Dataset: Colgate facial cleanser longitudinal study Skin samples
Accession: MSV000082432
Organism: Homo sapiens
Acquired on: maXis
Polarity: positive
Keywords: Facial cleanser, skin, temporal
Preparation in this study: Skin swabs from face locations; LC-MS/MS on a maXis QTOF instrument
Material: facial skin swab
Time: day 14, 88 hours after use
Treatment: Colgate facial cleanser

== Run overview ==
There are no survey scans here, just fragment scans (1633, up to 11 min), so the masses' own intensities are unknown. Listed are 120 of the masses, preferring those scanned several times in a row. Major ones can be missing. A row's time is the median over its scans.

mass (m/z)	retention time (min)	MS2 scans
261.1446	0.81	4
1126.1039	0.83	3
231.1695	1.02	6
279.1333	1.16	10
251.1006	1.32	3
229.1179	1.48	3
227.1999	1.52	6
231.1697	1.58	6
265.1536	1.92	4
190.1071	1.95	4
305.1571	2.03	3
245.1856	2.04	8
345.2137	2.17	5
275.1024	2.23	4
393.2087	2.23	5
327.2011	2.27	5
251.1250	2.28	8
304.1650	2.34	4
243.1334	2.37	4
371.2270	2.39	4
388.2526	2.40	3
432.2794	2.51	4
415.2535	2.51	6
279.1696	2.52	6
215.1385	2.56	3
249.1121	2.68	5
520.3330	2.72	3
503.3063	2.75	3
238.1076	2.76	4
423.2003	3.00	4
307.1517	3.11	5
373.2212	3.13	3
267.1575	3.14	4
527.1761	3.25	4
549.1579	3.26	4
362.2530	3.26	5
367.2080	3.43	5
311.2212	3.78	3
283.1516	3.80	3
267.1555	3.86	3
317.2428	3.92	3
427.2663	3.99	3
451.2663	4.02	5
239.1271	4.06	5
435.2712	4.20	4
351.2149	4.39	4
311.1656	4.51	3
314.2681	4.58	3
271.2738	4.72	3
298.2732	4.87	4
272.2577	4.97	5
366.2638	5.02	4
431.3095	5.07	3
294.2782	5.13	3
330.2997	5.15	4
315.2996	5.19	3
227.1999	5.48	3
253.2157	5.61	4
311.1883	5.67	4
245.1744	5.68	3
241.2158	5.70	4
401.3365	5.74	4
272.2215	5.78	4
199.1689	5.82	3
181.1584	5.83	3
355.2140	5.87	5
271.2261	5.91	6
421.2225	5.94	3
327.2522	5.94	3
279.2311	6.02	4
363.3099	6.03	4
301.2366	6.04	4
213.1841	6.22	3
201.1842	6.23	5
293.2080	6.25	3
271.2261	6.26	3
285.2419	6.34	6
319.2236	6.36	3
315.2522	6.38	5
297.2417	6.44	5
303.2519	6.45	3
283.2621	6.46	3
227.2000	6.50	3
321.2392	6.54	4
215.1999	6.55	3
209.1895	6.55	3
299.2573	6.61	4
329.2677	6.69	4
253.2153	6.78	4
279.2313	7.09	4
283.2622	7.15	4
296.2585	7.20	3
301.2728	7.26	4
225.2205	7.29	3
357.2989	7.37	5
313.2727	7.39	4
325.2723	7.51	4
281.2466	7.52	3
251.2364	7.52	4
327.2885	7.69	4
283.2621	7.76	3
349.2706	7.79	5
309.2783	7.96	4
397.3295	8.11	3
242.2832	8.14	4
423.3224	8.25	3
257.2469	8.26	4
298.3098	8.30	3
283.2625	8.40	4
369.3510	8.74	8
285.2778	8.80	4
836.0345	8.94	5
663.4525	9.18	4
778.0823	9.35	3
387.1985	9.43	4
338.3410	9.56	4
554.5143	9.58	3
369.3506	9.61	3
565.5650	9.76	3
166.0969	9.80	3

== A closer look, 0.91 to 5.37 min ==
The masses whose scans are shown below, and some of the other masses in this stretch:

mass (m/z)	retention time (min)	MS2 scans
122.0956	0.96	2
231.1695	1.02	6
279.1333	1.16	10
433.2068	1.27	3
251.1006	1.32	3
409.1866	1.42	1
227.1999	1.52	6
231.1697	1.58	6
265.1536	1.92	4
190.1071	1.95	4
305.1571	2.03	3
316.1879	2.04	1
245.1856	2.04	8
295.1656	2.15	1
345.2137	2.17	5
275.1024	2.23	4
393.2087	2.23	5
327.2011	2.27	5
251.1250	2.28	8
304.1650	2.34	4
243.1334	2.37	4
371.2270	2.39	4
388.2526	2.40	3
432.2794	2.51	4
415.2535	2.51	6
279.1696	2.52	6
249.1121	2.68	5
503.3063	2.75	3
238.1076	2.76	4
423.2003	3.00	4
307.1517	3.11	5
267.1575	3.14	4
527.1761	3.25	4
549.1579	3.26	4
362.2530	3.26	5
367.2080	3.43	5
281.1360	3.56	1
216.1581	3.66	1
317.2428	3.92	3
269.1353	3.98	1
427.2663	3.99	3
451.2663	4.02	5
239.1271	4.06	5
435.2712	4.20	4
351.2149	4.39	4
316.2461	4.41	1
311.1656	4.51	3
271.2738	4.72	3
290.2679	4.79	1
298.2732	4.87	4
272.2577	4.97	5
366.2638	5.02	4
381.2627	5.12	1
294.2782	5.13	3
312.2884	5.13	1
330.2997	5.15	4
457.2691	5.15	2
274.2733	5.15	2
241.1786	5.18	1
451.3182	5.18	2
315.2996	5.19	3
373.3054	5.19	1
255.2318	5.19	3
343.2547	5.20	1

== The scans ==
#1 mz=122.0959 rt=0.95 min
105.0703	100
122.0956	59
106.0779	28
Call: The ion is C8H12N+.
Peak assignments:
  105.0703 = C8H9+ (loss of NH3)
  122.0956 = precursor

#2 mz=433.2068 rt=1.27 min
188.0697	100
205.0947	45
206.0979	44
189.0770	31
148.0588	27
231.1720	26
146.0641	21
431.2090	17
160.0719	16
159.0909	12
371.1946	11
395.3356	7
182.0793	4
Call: Ion C21H29N4O6+, likely [M+H]+ of C21H28N4O6; structure open.
Peak assignments:
  159.0909 = C10H11N2+
  160.0719 = C5H10N3O3+
  188.0697 = C11H10NO2+

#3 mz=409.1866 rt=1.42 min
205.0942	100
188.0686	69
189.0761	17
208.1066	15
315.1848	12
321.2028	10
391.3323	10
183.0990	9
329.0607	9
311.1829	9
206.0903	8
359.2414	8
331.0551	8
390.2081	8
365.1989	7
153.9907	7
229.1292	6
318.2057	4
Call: The ion is C22H25N4O4+.
Peak assignments:
  189.0761 = C9H9N4O+
  205.0942 = C6H13N4O4+
  208.1066 = C10H14N3O2+
  229.1292 = C9H17N4O3+
  365.1989 = C21H25N4O2+ (loss of CO2)

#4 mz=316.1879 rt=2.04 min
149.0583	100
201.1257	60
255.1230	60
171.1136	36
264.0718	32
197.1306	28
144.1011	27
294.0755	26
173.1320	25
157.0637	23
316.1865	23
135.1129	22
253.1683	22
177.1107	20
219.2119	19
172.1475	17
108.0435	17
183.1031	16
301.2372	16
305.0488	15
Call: Small ions: 173.1320 C13H17+. Ranked ion formulas (unconfirmed): C19H26NO3+, score 0.22. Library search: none.

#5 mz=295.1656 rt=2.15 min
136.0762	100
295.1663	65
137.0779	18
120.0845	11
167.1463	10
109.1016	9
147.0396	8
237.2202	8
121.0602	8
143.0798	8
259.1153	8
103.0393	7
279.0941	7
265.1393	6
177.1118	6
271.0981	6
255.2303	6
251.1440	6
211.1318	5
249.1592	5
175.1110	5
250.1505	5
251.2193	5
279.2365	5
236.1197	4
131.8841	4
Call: Ion C15H23N2O4+, likely [M+H]+ of C15H22N2O4; structure open. Class: Carboxylic acids and derivatives.
Peak assignments:
  103.0393 = C4H7O3+
  109.1016 = C8H13+
  121.0602 = C3H9N2O3+
  136.0762 = C8H10NO+
  147.0396 = C4H7N2O4+
  175.1110 = C12H15O+
  211.1318 = C12H19O3+ (loss of C3H4N2O)
  249.1592 = C14H21N2O2+ (loss of CH2O2)
  295.1663 = precursor

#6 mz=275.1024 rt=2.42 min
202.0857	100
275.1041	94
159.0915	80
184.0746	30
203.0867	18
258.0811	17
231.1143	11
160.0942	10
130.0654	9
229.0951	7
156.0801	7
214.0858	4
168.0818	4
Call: The ion is best explained as C14H15N2O4+.
Peak assignments:
  130.0654 = C9H8N+
  156.0801 = C11H10N+
  159.0915 = C10H11N2+
  168.0818 = C12H10N+
  184.0746 = C12H10NO+ (loss of C2H5NO3)
  202.0857 = C12H12NO2+ (loss of C2H3NO2)
  214.0858 = C13H12NO2+ (loss of CH3NO2)
  229.0951 = C13H13N2O2+ (loss of CH2O2)
  231.1143 = C13H15N2O2+ (loss of CO2)
  275.1041 = precursor

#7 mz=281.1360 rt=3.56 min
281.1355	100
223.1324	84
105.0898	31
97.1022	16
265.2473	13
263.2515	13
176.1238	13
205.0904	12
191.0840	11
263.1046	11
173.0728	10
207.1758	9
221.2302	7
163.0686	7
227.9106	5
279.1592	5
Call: Small ions: 105.0898 C5H13O2+, 97.1022 C7H13+. Ranked ion formulas (unconfirmed): C15H21O5+, score 0.11. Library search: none.

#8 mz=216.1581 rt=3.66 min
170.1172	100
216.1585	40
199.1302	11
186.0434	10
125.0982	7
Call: Ion C11H22NO3+, likely [M+H]+ of C11H21NO3; structure open.
Ranked candidates for C11H21NO3 [M+H]+:
  37% Ethyl 3-(N-butylacetamido)propionate, CCCCN(CCC(=O)OCC)C(C)=O
  63% none of these
Peak assignments:
  170.1172 = C9H16NO2+ (loss of C2H6O)
  216.1585 = precursor

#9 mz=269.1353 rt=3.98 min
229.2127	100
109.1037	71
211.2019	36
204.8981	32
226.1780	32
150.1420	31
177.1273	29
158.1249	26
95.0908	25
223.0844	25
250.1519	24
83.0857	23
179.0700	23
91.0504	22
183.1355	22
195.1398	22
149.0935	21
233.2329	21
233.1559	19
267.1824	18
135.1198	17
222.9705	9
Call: The ion is C12H22NaO5+. This ion alone may not settle the call. Much of the strong signal is not assigned to this ion.

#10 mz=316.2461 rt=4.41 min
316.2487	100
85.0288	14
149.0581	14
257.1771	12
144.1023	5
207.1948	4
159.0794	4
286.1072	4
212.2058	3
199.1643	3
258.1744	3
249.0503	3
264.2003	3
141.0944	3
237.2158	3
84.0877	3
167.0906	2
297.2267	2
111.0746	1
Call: Level 3: CAR 10:0 | C17H33NO4 | [M+H]+. Branching and the place of the chain on the backbone are not determined.
Peak assignments:
  85.0288 = C4H5O2+
  144.1023 = C7H14NO2+
  159.0794 = C11H11O+
  316.2487 = precursor

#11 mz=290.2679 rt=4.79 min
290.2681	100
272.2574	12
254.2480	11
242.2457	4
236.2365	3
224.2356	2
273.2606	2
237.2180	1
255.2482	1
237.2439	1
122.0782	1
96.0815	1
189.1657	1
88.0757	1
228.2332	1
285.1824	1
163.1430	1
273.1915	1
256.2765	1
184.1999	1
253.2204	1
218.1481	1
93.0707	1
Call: Ion C16H36NO3+, likely [M+H]+ of C16H35NO3; structure open.
Peak assignments:
  88.0757 = C4H10NO+
  93.0707 = C7H9+
  96.0815 = C6H10N+
  224.2356 = C15H30N+
  228.2332 = C14H30NO+ (loss of C2H6O2)
  236.2365 = C16H30N+ (loss of 3 H2O)
  242.2457 = C15H32NO+ (loss of CH4O2)
  254.2480 = C16H32NO+ (loss of 2 H2O)
  272.2574 = C16H34NO2+ (loss of H2O)
  290.2681 = precursor

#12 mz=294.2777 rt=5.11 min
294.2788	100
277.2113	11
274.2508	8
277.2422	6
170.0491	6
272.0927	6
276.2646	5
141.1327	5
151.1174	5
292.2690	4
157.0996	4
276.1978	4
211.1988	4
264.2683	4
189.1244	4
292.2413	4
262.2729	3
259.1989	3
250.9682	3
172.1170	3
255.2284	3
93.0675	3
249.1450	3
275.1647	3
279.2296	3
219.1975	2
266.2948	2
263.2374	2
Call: Precursor loses CH2O to 264.2683, CH5N to 263.2374. No confident formula. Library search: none.

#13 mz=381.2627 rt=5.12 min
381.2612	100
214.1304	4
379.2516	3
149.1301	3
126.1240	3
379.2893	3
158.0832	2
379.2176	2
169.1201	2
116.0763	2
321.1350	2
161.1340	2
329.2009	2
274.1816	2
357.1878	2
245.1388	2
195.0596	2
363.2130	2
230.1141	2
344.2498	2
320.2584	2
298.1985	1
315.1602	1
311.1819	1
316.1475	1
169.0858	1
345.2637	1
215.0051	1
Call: Best ion formula, uncertain: C22H37O5+. A better scan would help confirm this.

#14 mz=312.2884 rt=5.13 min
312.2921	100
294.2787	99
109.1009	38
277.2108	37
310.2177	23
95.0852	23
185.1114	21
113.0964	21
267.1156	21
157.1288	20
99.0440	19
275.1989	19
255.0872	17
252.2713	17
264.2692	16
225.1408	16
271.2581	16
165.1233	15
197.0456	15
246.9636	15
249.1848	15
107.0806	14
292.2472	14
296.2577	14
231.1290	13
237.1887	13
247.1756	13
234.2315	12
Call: The ion is C19H38NO2+.

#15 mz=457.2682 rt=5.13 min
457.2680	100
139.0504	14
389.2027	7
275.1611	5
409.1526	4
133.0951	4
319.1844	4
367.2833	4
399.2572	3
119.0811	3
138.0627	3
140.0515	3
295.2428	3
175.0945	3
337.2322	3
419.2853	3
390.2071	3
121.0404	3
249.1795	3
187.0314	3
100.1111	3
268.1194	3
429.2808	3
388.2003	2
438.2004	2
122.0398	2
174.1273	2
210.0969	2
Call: Small ions: 174.1273 C12H16N+, 100.1111 C6H14N+. No confident formula. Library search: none.

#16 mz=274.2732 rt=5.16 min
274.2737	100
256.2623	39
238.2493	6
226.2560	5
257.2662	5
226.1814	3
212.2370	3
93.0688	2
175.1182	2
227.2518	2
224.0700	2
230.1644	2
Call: Ion C16H36NO2+, likely [M+H]+ of C16H35NO2; structure open.
Peak assignments:
  93.0688 = C7H9+
  212.2370 = C14H30N+ (loss of C2H6O2)
  256.2623 = C16H34NO+ (loss of H2O)
  274.2737 = precursor

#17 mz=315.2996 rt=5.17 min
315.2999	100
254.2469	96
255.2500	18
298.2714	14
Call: Ion C18H39N2O2+, likely [M+H]+ of C18H38N2O2; structure open.
Peak assignments:
  254.2469 = C16H32NO+ (loss of C2H7NO)
  298.2714 = C18H36NO2+ (loss of NH3)
  315.2999 = precursor

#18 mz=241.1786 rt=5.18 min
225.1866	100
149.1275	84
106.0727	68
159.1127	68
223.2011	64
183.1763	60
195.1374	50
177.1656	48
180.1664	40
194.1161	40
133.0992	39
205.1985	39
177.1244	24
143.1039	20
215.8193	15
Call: Precursor loses C2H6O to 195.1374. No confident formula. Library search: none.

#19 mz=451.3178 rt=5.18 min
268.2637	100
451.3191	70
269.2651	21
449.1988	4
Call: Tentatively CCCCCCCCCCCCCC(=O)NCCC[N+](C)(C)CC(O)CS(=O)(=O)[O-] or a related isomer (C22H46N2O5S, [M+H]+).
Peak assignments:
  268.2637 = C17H34NO+
  451.3191 = precursor

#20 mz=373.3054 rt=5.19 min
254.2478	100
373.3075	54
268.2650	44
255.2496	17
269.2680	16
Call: Tentatively CCCCCCCCCCCCCC(=O)NCCN(CCO)CC(=O)O or a related isomer (C20H40N2O4, [M+H]+). Class: Carboxylic acids and derivatives.
Peak assignments:
  254.2478 = C16H32NO+
  268.2650 = C17H34NO+
  373.3075 = precursor

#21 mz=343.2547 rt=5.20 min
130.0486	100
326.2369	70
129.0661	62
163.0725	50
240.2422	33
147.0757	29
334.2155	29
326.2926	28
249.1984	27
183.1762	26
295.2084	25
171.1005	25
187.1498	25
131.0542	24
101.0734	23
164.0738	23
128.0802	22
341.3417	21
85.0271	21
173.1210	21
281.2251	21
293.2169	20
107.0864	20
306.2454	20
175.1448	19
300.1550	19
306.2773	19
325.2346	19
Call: Small ions: 107.0864 C8H11+. No confident formula. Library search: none.

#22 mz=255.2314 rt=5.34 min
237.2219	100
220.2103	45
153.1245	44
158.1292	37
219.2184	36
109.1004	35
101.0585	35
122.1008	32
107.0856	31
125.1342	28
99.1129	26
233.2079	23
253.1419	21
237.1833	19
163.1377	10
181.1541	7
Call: Ion C16H31O2+, likely [M+H]+ of C16H30O2; structure open.

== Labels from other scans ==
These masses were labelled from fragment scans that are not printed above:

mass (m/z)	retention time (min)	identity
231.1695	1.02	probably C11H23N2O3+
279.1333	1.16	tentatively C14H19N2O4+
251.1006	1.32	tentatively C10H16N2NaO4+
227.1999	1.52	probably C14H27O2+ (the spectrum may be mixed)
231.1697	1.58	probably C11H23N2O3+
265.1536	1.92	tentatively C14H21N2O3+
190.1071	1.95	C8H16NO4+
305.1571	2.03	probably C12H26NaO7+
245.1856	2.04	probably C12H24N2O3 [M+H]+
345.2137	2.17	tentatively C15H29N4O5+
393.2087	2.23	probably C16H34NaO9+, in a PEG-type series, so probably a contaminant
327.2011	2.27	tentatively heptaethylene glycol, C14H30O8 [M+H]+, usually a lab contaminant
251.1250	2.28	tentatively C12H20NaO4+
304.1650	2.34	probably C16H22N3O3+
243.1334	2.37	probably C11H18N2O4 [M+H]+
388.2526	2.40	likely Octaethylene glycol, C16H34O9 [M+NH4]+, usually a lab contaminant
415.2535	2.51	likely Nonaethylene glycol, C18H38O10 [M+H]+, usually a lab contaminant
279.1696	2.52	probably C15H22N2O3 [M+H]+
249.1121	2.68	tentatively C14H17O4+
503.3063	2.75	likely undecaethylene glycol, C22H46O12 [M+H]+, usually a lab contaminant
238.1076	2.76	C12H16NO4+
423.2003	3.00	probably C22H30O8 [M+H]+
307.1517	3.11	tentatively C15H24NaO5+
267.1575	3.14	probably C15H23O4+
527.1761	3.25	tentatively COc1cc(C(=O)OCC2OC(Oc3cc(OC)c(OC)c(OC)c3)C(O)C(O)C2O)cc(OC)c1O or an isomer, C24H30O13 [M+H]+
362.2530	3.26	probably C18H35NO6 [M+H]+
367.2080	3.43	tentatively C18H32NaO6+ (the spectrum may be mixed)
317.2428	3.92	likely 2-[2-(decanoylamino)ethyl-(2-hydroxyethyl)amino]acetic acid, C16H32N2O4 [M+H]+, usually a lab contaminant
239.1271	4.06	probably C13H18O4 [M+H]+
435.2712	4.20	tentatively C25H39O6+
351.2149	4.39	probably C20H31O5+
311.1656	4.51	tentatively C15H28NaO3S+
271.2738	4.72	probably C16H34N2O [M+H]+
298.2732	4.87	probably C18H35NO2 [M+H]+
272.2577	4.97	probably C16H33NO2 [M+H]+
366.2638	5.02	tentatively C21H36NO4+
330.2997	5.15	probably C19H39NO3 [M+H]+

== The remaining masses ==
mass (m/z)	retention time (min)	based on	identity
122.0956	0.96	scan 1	C8H12N+
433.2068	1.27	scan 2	probably C21H28N4O6 [M+H]+
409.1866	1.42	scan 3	C22H25N4O4+
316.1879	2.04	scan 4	unassigned
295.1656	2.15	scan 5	probably C15H22N2O4 [M+H]+
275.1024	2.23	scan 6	C14H15N2O4+
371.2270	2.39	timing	probably [M+H]+ of the molecule that gives 388.2526 (likely Octaethylene glycol), usually a lab contaminant
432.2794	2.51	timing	probably [M+NH4]+ of the molecule that gives 415.2535 (likely Nonaethylene glycol), usually a lab contaminant
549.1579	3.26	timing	probably [M+Na]+ of the molecule that gives 527.1761 (C24H30O13)
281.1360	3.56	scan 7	unassigned
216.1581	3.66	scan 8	probably C11H21NO3 [M+H]+
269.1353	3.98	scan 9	probably C12H22NaO5+ (the spectrum may be mixed)
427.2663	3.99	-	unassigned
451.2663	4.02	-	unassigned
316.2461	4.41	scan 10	CAR 10:0, C17H33NO4 [M+H]+
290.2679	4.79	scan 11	probably C16H35NO3 [M+H]+
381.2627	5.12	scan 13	tentatively C22H37O5+
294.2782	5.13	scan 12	unassigned
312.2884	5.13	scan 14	probably C19H38NO2+
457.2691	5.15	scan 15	unassigned
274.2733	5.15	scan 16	probably C16H35NO2 [M+H]+
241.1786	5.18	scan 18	unassigned
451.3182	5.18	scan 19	tentatively CCCCCCCCCCCCCC(=O)NCCC[N+](C)(C)CC(O)CS(=O)(=O)[O-] or an isomer, C22H46N2O5S [M+H]+, usually a lab contaminant
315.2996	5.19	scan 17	probably C18H38N2O2 [M+H]+
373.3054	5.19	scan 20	tentatively CCCCCCCCCCCCCC(=O)NCCN(CCO)CC(=O)O or an isomer, C20H40N2O4 [M+H]+, usually a lab contaminant
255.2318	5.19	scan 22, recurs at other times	probably C16H30O2 [M+H]+ (perhaps background, or a peak's tail)
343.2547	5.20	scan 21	unassigned

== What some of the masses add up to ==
- At 2.40 min, 2 masses probably come from one molecule, likely Octaethylene glycol (C16H34O9), usually a lab contaminant: 388.2526 [M+NH4]+ and 371.2270 [M+H]+.
- At 2.51 min, 2 masses probably come from one molecule, likely Nonaethylene glycol (C18H38O10), usually a lab contaminant: 415.2535 [M+H]+ and 432.2794 [M+NH4]+.
- At 3.25 min, 2 masses probably come from one molecule, tentatively COc1cc(C(=O)OCC2OC(Oc3cc(OC)c(OC)c(OC)c3)C(O)C(O)C2O)cc(OC)c1O or an isomer (C24H30O13): 527.1761 [M+H]+ and 549.1579 [M+Na]+.